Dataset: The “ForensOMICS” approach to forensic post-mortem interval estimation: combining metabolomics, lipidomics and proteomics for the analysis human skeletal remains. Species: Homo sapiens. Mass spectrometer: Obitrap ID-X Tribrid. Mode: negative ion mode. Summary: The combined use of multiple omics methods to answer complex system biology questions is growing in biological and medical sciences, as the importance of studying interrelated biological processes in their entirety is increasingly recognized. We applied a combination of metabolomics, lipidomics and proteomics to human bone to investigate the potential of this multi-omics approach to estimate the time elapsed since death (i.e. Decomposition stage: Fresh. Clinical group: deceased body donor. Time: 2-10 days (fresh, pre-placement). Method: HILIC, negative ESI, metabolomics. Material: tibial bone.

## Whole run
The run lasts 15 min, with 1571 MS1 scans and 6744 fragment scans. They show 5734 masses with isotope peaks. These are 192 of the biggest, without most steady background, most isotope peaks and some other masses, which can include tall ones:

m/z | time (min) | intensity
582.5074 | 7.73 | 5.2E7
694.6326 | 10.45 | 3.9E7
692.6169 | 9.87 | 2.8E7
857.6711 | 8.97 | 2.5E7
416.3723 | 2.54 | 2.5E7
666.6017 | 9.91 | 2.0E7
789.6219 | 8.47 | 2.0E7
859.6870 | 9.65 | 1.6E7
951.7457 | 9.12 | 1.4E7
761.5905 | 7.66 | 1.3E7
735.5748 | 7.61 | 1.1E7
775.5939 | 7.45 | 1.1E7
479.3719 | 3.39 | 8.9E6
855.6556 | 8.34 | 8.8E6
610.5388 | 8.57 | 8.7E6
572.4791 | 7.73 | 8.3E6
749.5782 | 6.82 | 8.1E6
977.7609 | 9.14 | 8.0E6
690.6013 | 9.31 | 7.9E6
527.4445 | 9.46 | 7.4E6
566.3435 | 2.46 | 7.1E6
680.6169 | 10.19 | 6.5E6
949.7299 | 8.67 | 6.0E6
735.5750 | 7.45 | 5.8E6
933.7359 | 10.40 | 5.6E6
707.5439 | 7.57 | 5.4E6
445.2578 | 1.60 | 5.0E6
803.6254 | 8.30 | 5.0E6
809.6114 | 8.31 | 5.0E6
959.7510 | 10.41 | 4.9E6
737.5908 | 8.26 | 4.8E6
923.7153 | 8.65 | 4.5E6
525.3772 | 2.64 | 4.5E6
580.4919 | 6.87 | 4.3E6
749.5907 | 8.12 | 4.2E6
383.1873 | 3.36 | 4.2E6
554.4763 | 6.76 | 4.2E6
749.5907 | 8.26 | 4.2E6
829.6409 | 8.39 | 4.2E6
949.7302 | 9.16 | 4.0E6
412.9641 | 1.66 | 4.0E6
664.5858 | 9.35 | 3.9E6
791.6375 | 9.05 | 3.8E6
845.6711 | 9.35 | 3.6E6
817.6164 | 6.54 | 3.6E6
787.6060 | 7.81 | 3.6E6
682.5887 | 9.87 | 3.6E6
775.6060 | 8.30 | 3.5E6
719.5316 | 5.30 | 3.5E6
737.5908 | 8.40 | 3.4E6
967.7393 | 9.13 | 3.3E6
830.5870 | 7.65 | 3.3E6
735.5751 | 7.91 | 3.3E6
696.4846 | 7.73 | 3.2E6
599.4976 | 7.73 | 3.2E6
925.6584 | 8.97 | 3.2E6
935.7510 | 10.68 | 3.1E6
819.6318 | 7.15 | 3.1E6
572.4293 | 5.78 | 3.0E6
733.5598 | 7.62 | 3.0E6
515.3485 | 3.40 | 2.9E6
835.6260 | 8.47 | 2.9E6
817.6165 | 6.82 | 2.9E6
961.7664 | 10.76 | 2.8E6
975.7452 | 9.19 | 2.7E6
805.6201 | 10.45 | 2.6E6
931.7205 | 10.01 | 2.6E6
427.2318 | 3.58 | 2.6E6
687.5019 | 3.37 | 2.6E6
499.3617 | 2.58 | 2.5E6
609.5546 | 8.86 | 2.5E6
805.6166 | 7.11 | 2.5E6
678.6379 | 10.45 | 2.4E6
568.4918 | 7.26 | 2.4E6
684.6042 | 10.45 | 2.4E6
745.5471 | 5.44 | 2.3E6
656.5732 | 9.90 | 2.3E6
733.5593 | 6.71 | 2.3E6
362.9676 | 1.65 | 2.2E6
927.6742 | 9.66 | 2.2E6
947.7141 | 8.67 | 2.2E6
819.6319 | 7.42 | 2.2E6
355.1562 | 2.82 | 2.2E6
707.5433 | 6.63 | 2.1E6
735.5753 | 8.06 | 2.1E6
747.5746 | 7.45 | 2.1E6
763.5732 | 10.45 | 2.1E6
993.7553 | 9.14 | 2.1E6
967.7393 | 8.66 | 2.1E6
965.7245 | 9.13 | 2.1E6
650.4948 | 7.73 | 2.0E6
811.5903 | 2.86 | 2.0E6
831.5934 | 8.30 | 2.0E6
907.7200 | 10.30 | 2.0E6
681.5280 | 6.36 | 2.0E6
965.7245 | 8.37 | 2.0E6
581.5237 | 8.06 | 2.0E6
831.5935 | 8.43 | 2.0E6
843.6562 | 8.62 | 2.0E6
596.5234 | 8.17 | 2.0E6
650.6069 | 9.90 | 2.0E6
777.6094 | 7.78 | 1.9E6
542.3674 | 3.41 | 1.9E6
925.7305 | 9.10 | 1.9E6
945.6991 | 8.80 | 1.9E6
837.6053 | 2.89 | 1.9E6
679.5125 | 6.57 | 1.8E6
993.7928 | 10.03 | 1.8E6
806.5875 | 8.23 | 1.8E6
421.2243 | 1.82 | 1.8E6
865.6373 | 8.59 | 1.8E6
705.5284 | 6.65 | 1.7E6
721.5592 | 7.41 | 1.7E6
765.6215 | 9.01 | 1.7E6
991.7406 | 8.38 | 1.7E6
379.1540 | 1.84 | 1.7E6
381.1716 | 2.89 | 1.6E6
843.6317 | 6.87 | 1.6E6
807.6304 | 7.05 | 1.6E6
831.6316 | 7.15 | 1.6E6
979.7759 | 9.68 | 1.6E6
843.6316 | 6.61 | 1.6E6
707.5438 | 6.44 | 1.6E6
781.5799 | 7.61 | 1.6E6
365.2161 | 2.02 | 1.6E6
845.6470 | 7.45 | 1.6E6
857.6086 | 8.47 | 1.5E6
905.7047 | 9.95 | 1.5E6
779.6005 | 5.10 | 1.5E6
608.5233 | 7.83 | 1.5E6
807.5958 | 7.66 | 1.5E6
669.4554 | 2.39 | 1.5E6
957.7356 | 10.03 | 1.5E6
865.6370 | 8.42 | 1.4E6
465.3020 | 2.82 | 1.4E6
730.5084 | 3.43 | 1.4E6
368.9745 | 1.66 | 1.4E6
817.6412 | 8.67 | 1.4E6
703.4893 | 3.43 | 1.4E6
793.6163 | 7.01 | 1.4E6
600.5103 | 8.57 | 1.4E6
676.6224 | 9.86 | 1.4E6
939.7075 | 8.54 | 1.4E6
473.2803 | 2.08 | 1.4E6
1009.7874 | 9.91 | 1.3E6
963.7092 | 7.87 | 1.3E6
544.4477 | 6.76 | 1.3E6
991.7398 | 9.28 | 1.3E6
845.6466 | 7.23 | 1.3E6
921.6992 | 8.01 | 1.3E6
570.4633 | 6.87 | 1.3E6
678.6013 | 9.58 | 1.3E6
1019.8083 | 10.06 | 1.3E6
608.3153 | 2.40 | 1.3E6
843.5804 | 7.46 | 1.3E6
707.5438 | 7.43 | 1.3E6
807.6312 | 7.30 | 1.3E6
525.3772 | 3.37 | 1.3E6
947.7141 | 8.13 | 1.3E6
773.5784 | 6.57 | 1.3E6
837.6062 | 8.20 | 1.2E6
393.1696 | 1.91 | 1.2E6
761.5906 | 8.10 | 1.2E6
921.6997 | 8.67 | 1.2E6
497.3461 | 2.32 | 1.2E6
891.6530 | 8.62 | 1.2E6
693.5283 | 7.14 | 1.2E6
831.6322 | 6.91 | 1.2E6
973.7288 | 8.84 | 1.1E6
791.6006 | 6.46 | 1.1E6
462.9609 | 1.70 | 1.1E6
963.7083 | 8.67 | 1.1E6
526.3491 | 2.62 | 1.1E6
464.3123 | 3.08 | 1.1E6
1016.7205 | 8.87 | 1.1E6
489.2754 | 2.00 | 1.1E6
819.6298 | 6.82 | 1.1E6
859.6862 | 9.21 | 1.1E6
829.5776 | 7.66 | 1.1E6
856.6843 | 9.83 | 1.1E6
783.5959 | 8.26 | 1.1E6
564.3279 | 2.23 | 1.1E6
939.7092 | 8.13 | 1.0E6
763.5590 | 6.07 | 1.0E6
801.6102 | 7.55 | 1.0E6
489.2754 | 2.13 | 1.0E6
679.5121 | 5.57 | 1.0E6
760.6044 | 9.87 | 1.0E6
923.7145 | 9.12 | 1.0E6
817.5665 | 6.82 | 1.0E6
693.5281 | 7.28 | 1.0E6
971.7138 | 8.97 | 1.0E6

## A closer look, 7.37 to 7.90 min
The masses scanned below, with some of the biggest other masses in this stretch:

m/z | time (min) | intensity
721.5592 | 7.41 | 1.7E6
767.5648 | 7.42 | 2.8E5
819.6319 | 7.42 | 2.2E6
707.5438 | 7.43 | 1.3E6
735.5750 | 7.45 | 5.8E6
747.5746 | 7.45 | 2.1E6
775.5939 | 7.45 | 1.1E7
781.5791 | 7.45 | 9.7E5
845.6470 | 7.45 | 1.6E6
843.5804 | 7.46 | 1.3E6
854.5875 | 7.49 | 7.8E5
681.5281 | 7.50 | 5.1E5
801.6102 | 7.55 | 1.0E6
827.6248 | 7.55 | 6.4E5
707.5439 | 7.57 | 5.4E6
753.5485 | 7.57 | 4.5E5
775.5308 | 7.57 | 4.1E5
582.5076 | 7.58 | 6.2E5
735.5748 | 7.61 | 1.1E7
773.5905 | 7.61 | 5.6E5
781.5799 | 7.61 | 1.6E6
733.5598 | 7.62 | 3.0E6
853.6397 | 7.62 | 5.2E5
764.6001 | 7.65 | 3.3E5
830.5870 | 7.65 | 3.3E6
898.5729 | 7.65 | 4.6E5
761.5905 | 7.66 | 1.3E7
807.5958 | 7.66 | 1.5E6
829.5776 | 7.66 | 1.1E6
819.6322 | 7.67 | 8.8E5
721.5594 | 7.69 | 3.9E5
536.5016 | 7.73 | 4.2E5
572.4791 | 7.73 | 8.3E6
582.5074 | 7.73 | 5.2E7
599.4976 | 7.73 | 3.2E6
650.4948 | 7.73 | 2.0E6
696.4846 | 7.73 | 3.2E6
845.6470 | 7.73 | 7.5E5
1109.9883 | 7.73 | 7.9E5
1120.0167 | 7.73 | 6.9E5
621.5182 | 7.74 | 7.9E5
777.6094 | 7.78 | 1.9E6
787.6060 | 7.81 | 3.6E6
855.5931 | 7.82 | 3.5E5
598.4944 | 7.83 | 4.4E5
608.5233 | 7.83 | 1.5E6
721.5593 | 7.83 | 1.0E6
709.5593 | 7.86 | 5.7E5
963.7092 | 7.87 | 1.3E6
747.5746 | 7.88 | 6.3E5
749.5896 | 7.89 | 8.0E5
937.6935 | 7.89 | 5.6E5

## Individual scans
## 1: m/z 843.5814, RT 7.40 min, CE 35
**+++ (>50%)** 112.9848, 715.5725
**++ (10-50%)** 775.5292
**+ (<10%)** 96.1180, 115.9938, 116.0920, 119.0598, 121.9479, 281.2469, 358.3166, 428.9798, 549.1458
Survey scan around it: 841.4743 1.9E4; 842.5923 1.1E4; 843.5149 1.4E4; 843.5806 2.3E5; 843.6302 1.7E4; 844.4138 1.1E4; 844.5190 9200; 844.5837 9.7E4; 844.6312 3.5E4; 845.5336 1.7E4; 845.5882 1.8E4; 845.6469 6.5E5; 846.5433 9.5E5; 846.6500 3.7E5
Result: The ion is C43H85N2NaO10P-. Another ion of the same compound would help confirm this.
Peak assignments:
  112.9848 C2H2NaO4-

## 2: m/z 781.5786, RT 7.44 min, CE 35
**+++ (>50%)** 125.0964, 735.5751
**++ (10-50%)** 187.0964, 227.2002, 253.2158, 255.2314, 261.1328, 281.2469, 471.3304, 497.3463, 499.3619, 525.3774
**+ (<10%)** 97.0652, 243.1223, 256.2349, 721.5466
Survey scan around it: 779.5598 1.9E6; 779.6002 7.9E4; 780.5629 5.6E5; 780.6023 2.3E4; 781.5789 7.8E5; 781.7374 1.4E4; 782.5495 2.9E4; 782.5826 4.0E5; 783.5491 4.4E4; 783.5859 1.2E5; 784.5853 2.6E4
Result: Tentative composition C45H81O10-.
Peak assignments:
  97.0652 C6H9O-
  125.0964 C8H13O-
  187.0964 C9H15O4-
  227.2002 C14H27O2-
  243.1223 C12H19O5-
  253.2158 C16H29O2-
  255.2314 C16H31O2-
  261.1328 C12H21O6-
  281.2469 C18H33O2-
  471.3304 C26H47O7-
  497.3463 C28H49O7-
  499.3619 C28H51O7-
  525.3774 C30H53O7-
  735.5751 C44H79O8- (CH2O2 lost)

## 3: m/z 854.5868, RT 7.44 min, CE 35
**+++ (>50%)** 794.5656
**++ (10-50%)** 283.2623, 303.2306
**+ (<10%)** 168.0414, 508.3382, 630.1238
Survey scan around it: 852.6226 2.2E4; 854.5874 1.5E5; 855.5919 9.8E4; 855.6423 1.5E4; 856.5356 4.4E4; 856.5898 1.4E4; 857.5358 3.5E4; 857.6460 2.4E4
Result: The fragments point to phosphatidylcholine: PC 18:0_20:4, C46H84NO8P, [M+HCOO]-.
Peak assignments:
  168.0414 C4H11NO4P-
  283.2623 C18H35O2-
  303.2306 C20H31O2-
  794.5656 C45H81NO8P- (C2H4O2 lost)

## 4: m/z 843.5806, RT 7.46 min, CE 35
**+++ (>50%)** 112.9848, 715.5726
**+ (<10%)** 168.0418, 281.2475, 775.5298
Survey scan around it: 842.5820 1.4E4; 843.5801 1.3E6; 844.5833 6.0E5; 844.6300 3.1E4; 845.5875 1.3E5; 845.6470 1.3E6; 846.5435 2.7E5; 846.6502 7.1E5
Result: The ion is C43H85N2NaO10P-. Another ion of the same compound would help confirm this.
Peak assignments:
  112.9848 C2H2NaO4-

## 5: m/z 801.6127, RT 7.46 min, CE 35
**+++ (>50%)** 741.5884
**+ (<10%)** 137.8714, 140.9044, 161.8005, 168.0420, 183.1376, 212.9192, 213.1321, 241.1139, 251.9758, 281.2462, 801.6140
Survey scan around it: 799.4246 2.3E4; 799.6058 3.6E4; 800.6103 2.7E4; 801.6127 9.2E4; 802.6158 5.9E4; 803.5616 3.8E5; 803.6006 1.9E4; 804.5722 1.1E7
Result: SM 38:2;O2, C43H85N2O6P, [M+HCOO]-; sphingomyelin by its class-specific fragments.
Peak assignments:
  168.0420 C4H11NO4P-
  183.1376 C11H19O2-
  281.2462 C18H33O2-
  741.5884 C42H82N2O6P- (C2H4O2 lost)
  801.6140 precursor

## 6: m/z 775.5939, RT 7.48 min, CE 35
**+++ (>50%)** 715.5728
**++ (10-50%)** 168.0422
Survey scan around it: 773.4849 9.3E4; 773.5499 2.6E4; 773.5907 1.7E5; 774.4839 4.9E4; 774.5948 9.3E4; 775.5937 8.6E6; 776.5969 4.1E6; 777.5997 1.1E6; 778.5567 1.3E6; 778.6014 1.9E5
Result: [M+HCOO]- of SM 36:1;O2, C41H83N2O6P.
Peak assignments:
  168.0422 C4H11NO4P-
  715.5728 C40H80N2O6P- (C2H4O2 lost)

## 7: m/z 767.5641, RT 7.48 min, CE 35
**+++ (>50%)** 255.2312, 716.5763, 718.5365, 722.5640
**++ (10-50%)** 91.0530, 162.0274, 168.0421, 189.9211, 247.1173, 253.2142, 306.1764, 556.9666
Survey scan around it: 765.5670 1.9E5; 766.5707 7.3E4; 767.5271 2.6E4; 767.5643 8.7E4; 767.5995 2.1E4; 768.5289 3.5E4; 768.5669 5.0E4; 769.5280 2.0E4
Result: Tentative composition C44H79O10-. Another ion of the same compound would help confirm this.
Peak assignments:
  247.1173 C11H19O6-
  253.2142 C16H29O2-
  255.2312 C16H31O2-

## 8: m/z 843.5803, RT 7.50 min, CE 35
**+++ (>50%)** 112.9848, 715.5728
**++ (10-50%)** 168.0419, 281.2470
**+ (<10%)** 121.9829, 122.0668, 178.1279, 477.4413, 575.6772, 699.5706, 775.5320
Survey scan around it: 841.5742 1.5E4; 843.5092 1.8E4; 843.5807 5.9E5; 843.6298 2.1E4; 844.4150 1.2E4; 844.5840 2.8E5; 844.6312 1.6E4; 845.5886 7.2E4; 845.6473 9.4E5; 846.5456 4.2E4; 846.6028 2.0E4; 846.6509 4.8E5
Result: Comes out with scan 6, and together they fit one molecule, C41H83N2O6P, as [M+HCOO]- there and [M+HCOO+HCOONa]- here. That would make the ion C43H85N2NaO10P-.
Peak assignments:
  112.9848 C2H2NaO4-

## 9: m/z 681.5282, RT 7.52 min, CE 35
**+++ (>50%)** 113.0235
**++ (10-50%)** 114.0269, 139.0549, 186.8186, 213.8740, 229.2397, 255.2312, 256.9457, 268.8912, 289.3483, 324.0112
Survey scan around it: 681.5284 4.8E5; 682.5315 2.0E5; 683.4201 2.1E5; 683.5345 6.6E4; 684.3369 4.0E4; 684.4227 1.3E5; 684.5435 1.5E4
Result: Tentative composition C40H73O8-.
Peak assignments:
  113.0235 C5H5O3-
  139.0549 C11H7-
  255.2312 C16H31O2-

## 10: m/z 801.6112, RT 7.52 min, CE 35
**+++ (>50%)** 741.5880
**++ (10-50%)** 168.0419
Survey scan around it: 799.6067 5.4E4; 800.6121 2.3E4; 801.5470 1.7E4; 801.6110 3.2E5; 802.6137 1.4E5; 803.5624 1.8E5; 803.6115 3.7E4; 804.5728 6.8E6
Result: sphingomyelin; SM 38:2;O2; C43H85N2O6P; [M+HCOO]-.
Peak assignments:
  168.0419 C4H11NO4P-
  741.5880 C42H82N2O6P- (C2H4O2 lost)

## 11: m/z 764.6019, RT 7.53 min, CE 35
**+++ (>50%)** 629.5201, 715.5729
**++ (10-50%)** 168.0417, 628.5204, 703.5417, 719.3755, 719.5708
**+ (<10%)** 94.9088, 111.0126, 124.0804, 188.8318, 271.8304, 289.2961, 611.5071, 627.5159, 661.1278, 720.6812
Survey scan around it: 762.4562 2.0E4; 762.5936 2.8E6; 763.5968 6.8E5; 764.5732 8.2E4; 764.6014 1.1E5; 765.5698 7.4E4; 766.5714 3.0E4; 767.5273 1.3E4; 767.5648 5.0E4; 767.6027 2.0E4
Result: A weak lead: SM 35:0;O2, C40H83N2O6P, [M+HCOO]-. What was isolated is the M+1 isotope of that ion.

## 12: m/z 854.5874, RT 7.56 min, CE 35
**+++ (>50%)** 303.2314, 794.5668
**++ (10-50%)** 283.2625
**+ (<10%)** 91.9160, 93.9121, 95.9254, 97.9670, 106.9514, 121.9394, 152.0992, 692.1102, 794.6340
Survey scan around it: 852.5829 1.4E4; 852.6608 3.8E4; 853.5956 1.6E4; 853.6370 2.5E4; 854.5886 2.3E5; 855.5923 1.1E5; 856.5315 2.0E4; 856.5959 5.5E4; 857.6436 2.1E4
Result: phosphatidylcholine; PC 18:0_20:4; C46H84NO8P; [M+HCOO]-.
Peak assignments:
  283.2625 C18H35O2-
  303.2314 C20H31O2-
  794.5668 C45H81NO8P- (C2H4O2 lost)

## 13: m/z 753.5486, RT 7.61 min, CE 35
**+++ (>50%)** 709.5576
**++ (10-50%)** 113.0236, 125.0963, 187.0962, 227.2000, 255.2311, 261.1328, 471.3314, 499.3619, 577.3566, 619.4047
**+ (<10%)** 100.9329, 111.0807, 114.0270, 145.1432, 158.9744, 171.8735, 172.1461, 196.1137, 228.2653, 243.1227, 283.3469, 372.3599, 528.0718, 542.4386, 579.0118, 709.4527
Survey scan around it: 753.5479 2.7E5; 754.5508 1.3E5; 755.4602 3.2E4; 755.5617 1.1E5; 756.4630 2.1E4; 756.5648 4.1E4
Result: The ion is C43H77O10-.
Peak assignments:
  113.0236 C5H5O3-
  125.0963 C8H13O-
  187.0962 C9H15O4-
  227.2000 C14H27O2-
  243.1227 C12H19O5-
  255.2311 C16H31O2-
  261.1328 C12H21O6-
  471.3314 C26H47O7-
  499.3619 C28H51O7-
  709.5576 C42H77O8- (CO2 lost)

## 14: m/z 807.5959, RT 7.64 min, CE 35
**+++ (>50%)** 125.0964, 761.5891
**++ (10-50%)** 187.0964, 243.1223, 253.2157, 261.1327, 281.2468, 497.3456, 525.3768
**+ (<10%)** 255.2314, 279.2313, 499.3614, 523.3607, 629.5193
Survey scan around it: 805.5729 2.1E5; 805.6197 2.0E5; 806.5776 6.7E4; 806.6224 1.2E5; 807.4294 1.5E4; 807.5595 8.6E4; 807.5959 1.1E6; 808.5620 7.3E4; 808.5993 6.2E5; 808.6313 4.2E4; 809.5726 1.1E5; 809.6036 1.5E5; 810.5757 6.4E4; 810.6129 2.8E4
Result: The ion is C47H83O10-. Another ion of the same compound would help confirm this.
Peak assignments:
  125.0964 C8H13O-
  187.0964 C9H15O4-
  243.1223 C12H19O5-
  253.2157 C16H29O2-
  255.2314 C16H31O2-
  261.1327 C12H21O6-
  279.2313 C18H31O2-
  281.2468 C18H33O2-
  497.3456 C28H49O7-
  499.3614 C28H51O7-
  525.3768 C30H53O7-
  761.5891 C46H81O8- (CH2O2 lost)

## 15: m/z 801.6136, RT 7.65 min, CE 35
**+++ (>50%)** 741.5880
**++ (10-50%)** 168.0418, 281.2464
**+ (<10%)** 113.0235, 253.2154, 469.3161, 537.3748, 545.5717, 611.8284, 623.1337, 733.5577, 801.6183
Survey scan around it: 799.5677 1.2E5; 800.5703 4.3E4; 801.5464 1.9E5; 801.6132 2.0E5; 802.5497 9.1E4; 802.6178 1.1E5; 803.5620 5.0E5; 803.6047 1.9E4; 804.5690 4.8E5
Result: sphingomyelin; SM 38:2;O2; C43H85N2O6P; [M+HCOO]-. Sum composition; the individual chains are not resolved.
Peak assignments:
  113.0235 C5H5O3-
  168.0418 C4H11NO4P-
  253.2154 C16H29O2-
  281.2464 C18H33O2-
  741.5880 C42H82N2O6P- (C2H4O2 lost)
  801.6183 precursor

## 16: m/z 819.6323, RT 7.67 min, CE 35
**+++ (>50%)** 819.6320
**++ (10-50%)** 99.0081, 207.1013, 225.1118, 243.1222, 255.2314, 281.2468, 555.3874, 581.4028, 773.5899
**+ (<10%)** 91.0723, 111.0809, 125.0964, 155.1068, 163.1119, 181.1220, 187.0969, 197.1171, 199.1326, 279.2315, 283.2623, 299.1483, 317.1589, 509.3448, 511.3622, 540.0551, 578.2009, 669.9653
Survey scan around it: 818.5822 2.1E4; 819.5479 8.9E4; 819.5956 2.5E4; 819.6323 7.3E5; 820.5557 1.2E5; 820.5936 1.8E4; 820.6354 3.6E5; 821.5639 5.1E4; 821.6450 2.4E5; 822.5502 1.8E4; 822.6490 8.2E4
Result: Tentative composition C49H87O9-.
Peak assignments:
  99.0081 C4H3O3-
  111.0809 C7H11O-
  125.0964 C8H13O-
  155.1068 C9H15O2-
  163.1119 C11H15O-
  181.1220 C11H17O2-
  187.0969 C9H15O4-
  199.1326 C11H19O3-
  207.1013 C12H15O3-
  225.1118 C12H17O4-
  243.1222 C12H19O5-
  255.2314 C16H31O2-
  279.2315 C18H31O2-
  281.2468 C18H33O2-
  283.2623 C18H35O2-
  299.1483 C15H23O6-
  317.1589 C15H25O7-
  509.3448 C29H49O7-
  511.3622 C29H51O7-
  555.3874 C31H55O8-
  581.4028 C33H57O8-
  773.5899 C47H81O8- (C2H6O lost)
  819.6320 precursor

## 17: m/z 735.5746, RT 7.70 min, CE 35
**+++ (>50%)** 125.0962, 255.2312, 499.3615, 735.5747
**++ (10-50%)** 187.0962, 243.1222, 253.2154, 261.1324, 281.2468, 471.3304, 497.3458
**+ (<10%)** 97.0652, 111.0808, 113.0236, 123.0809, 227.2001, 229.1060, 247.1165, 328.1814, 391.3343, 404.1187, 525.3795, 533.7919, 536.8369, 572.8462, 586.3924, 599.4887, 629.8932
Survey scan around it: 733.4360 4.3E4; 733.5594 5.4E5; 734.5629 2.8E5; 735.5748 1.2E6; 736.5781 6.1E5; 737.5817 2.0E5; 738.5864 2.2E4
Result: Likely formula C44H80O8 ([M-H]-, ion C44H79O8-). Likely class: Glycerolipids.
Peak assignments:
  97.0652 C6H9O-
  111.0808 C7H11O-
  113.0236 C5H5O3-
  123.0809 C8H11O-
  125.0962 C8H13O-
  187.0962 C9H15O4-
  227.2001 C14H27O2-
  229.1060 C11H17O5-
  243.1222 C12H19O5-
  247.1165 C11H19O6-
  253.2154 C16H29O2-
  255.2312 C16H31O2-
  261.1324 C12H21O6-
  281.2468 C18H33O2-
  391.3343 C29H43-
  471.3304 C26H47O7-
  497.3458 C28H49O7-
  499.3615 C28H51O7-
  525.3795 C30H53O7-
  599.4887 C35H67O7-
  735.5747 precursor

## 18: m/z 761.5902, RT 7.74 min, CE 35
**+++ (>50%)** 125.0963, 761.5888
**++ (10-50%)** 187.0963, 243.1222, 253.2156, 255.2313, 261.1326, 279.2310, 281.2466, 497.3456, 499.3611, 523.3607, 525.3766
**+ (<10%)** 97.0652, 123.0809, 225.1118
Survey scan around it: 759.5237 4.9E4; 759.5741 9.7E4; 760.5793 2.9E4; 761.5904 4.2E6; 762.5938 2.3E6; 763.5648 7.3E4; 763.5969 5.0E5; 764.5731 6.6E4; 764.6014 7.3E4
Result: Appears at about the same time as scan 14, and the two masses fit one molecule, C46H82O8, as [M+HCOO]- there and [M-H]- here. The ion is then C46H81O8-.
Peak assignments:
  97.0652 C6H9O-
  125.0963 C8H13O-
  187.0963 C9H15O4-
  225.1118 C12H17O4-
  243.1222 C12H19O5-
  253.2156 C16H29O2-
  255.2313 C16H31O2-
  261.1326 C12H21O6-
  279.2310 C18H31O2-
  281.2466 C18H33O2-
  497.3456 C28H49O7-
  499.3611 C28H51O7-
  523.3607 C30H51O7-
  525.3766 C30H53O7-
  761.5888 precursor

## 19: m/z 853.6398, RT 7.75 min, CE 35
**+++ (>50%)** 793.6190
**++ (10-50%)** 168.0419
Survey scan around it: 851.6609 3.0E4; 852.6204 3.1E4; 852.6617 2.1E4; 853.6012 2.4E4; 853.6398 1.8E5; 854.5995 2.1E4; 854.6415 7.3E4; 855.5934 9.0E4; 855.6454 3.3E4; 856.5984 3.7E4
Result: A weak lead: PE-Cer 44:4;O2, C46H87N2O6P, [M+CH3COO]-. A better scan would help confirm this.
Peak assignments:
  168.0419 C4H11NO4P-
  793.6190 C46H86N2O6P- (C2H4O2 lost)

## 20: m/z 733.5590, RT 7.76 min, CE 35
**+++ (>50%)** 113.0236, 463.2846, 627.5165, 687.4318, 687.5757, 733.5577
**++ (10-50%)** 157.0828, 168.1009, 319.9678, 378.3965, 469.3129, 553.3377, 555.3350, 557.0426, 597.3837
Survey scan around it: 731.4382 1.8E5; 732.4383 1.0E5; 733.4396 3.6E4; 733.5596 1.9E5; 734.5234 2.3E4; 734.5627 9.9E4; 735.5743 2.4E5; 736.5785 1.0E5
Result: Tentative composition C44H77O8-. A better scan would help confirm this. Some main peaks are unassigned, so the spectrum may be mixed.

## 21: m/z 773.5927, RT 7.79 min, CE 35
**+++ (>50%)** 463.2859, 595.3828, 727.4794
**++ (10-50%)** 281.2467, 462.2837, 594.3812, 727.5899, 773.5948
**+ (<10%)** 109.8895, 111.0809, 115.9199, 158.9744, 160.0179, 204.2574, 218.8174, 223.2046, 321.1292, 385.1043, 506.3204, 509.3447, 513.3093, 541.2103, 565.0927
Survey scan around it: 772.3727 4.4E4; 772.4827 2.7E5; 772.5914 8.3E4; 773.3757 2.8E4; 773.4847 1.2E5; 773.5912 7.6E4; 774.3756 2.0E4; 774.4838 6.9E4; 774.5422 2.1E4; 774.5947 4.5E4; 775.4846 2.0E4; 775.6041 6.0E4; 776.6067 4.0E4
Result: Tentative composition C43H82NO10-. What was isolated is the M+1 isotope of that ion. The spectrum may be mixed.

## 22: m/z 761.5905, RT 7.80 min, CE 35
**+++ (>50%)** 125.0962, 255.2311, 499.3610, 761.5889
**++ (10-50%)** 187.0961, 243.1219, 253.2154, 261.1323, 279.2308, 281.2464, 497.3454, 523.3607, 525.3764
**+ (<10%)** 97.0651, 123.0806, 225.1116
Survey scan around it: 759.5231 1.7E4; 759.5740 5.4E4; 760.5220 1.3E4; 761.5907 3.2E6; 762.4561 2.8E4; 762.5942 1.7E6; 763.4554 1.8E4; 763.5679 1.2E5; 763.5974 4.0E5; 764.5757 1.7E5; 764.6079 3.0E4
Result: Comes out with scan 14, and the two masses fit one molecule, C46H82O8, as [M+HCOO]- there and [M-H]- here. That would make the ion C46H81O8-.
Peak assignments:
  97.0651 C6H9O-
  123.0806 C8H11O-
  125.0962 C8H13O-
  187.0961 C9H15O4-
  243.1219 C12H19O5-
  253.2154 C16H29O2-
  255.2311 C16H31O2-
  261.1323 C12H21O6-
  279.2308 C18H31O2-
  281.2464 C18H33O2-
  497.3454 C28H49O7-
  499.3610 C28H51O7-
  523.3607 C30H51O7-
  525.3764 C30H53O7-
  761.5889 precursor

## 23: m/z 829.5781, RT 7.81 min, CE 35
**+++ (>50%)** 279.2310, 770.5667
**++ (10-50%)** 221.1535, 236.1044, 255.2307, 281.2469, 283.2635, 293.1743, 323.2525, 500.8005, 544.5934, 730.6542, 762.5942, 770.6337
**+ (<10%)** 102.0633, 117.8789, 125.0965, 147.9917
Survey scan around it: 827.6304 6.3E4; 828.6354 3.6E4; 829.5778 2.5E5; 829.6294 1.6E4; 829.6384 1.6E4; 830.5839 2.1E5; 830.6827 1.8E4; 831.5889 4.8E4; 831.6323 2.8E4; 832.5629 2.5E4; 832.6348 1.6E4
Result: Elutes with scan 14, and the two masses fit one molecule, C46H82O8, as [M+HCOO]- there and [M-H+HCOONa]- here. The ion is then C47H82NaO10-.
Peak assignments:
  125.0965 C8H13O-
  255.2307 C16H31O2-
  283.2635 C18H35O2-
  323.2525 C18H36NaO3-

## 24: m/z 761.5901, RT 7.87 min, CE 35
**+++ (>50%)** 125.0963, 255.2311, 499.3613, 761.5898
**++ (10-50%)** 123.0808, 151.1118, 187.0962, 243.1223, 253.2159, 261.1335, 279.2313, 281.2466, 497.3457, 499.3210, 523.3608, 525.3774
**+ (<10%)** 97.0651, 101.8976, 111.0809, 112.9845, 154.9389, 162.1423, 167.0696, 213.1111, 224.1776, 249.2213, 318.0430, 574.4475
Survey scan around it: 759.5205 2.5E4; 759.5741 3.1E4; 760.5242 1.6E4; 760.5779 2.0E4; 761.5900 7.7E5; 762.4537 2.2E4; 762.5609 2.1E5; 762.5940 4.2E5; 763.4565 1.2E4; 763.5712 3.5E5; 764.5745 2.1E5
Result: This mass peaks at the same time as that of scan 14, and together they fit one molecule, C46H82O8, as [M+HCOO]- there and [M-H]- here. So this ion is probably C46H81O8-.
Peak assignments:
  97.0651 C6H9O-
  111.0809 C7H11O-
  123.0808 C8H11O-
  125.0963 C8H13O-
  151.1118 C10H15O-
  167.0696 C9H11O3-
  187.0962 C9H15O4-
  213.1111 C11H17O4-
  243.1223 C12H19O5-
  249.2213 C17H29O-
  253.2159 C16H29O2-
  255.2311 C16H31O2-
  261.1335 C12H21O6-
  279.2313 C18H31O2-
  281.2466 C18H33O2-
  497.3457 C28H49O7-
  499.3210 C27H47O8-
  499.3613 C28H51O7-
  523.3608 C30H51O7-
  525.3774 C30H53O7-
  761.5898 precursor

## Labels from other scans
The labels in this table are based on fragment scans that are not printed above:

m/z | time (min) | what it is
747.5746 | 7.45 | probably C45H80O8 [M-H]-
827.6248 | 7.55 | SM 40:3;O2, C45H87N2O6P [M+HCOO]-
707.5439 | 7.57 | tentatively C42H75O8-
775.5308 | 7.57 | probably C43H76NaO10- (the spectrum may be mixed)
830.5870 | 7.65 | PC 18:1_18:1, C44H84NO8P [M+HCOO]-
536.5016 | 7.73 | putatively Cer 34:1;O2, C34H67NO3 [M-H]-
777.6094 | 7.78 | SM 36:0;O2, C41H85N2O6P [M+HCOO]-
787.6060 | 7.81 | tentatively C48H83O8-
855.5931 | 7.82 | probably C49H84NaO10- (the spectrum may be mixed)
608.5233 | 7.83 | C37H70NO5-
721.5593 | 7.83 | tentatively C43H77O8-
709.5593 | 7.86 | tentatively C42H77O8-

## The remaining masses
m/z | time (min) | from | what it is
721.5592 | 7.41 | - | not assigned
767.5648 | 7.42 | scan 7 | tentatively C44H79O10-
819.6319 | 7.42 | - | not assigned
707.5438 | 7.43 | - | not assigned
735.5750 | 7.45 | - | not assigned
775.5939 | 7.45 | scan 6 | SM 36:1;O2, C41H83N2O6P [M+HCOO]-
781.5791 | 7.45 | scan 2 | tentatively C45H81O10-
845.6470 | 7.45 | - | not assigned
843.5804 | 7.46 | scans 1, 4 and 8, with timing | probably [M+HCOO+HCOONa]- of the molecule that gives 775.5939 (SM 36:1;O2)
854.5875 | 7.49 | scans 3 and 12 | PC 18:0_20:4, C46H84NO8P [M+HCOO]-
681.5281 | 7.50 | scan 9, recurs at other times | tentatively C40H73O8- (perhaps background, or a peak's tail)
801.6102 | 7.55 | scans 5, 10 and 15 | SM 38:2;O2, C43H85N2O6P [M+HCOO]-
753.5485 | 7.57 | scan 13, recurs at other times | C43H77O10- (perhaps background, or a peak's tail)
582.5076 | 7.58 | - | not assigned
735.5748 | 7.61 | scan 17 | probably C44H80O8 [M-H]-
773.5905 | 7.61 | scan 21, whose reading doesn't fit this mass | not assigned
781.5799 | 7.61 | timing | probably [M+HCOO]- of the molecule that gives 735.5748 (C44H80O8)
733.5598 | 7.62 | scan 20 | tentatively C44H77O8- (the spectrum may be mixed)
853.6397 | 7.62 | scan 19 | tentatively PE-Cer 44:4;O2, C46H87N2O6P [M+CH3COO]-
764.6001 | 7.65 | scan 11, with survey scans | probably an isotope peak of 761.5905
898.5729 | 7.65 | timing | probably [M+HCOO+HCOONa]- of the molecule that gives 830.5870 (PC 18:1_18:1)
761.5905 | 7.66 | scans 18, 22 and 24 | tentatively C46H81O8-, which with 807.5958 and 829.5776 fits [M-H]- of C46H82O8
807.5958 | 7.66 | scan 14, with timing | probably [M+HCOO]- of the molecule that gives 761.5905 (tentatively C46H82O8)
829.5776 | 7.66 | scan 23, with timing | probably [M-H+HCOONa]- of the molecule that gives 761.5905 (tentatively C46H82O8)
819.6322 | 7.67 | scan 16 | tentatively C49H87O9-
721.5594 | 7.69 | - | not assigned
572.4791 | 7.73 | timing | probably [M+Cl]- of the molecule that gives 536.5016 (putatively Cer 34:1;O2)
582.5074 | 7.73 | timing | probably [M+HCOO]- of the molecule that gives 536.5016 (putatively Cer 34:1;O2)
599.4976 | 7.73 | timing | probably [M+NO3]- of the molecule that gives 536.5016 (putatively Cer 34:1;O2)
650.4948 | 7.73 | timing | probably [M+CF3COO]- of the molecule that gives 536.5016 (putatively Cer 34:1;O2)
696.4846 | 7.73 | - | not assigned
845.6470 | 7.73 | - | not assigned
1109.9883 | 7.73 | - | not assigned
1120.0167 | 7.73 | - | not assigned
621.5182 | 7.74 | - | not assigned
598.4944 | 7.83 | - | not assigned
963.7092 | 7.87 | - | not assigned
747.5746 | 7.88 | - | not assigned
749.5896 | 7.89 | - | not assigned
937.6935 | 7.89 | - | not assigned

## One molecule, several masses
- At 7.45 min, 2 masses probably come from one molecule, SM 36:1;O2 (C41H83N2O6P): 775.5939 [M+HCOO]- and 843.5804 [M+HCOO+HCOONa]-.
- At 7.61 min, 2 masses probably come from one molecule, C44H80O8: 735.5748 [M-H]- and 781.5799 [M+HCOO]-.
- At 7.65 min, 2 masses probably come from one molecule, PC 18:1_18:1 (C44H84NO8P): 830.5870 [M+HCOO]- and 898.5729 [M+HCOO+HCOONa]-.
- At 7.66 min, 3 masses probably come from one molecule, C46H82O8: 761.5905 [M-H]-, 807.5958 [M+HCOO]- and 829.5776 [M-H+HCOONa]-.
- At 7.73 min, 5 masses probably come from one molecule, putatively Cer 34:1;O2 (C34H67NO3): 536.5016 [M-H]-, 582.5074 [M+HCOO]-, 572.4791 [M+Cl]-, 599.4976 [M+NO3]- and 650.4948 [M+CF3COO]-.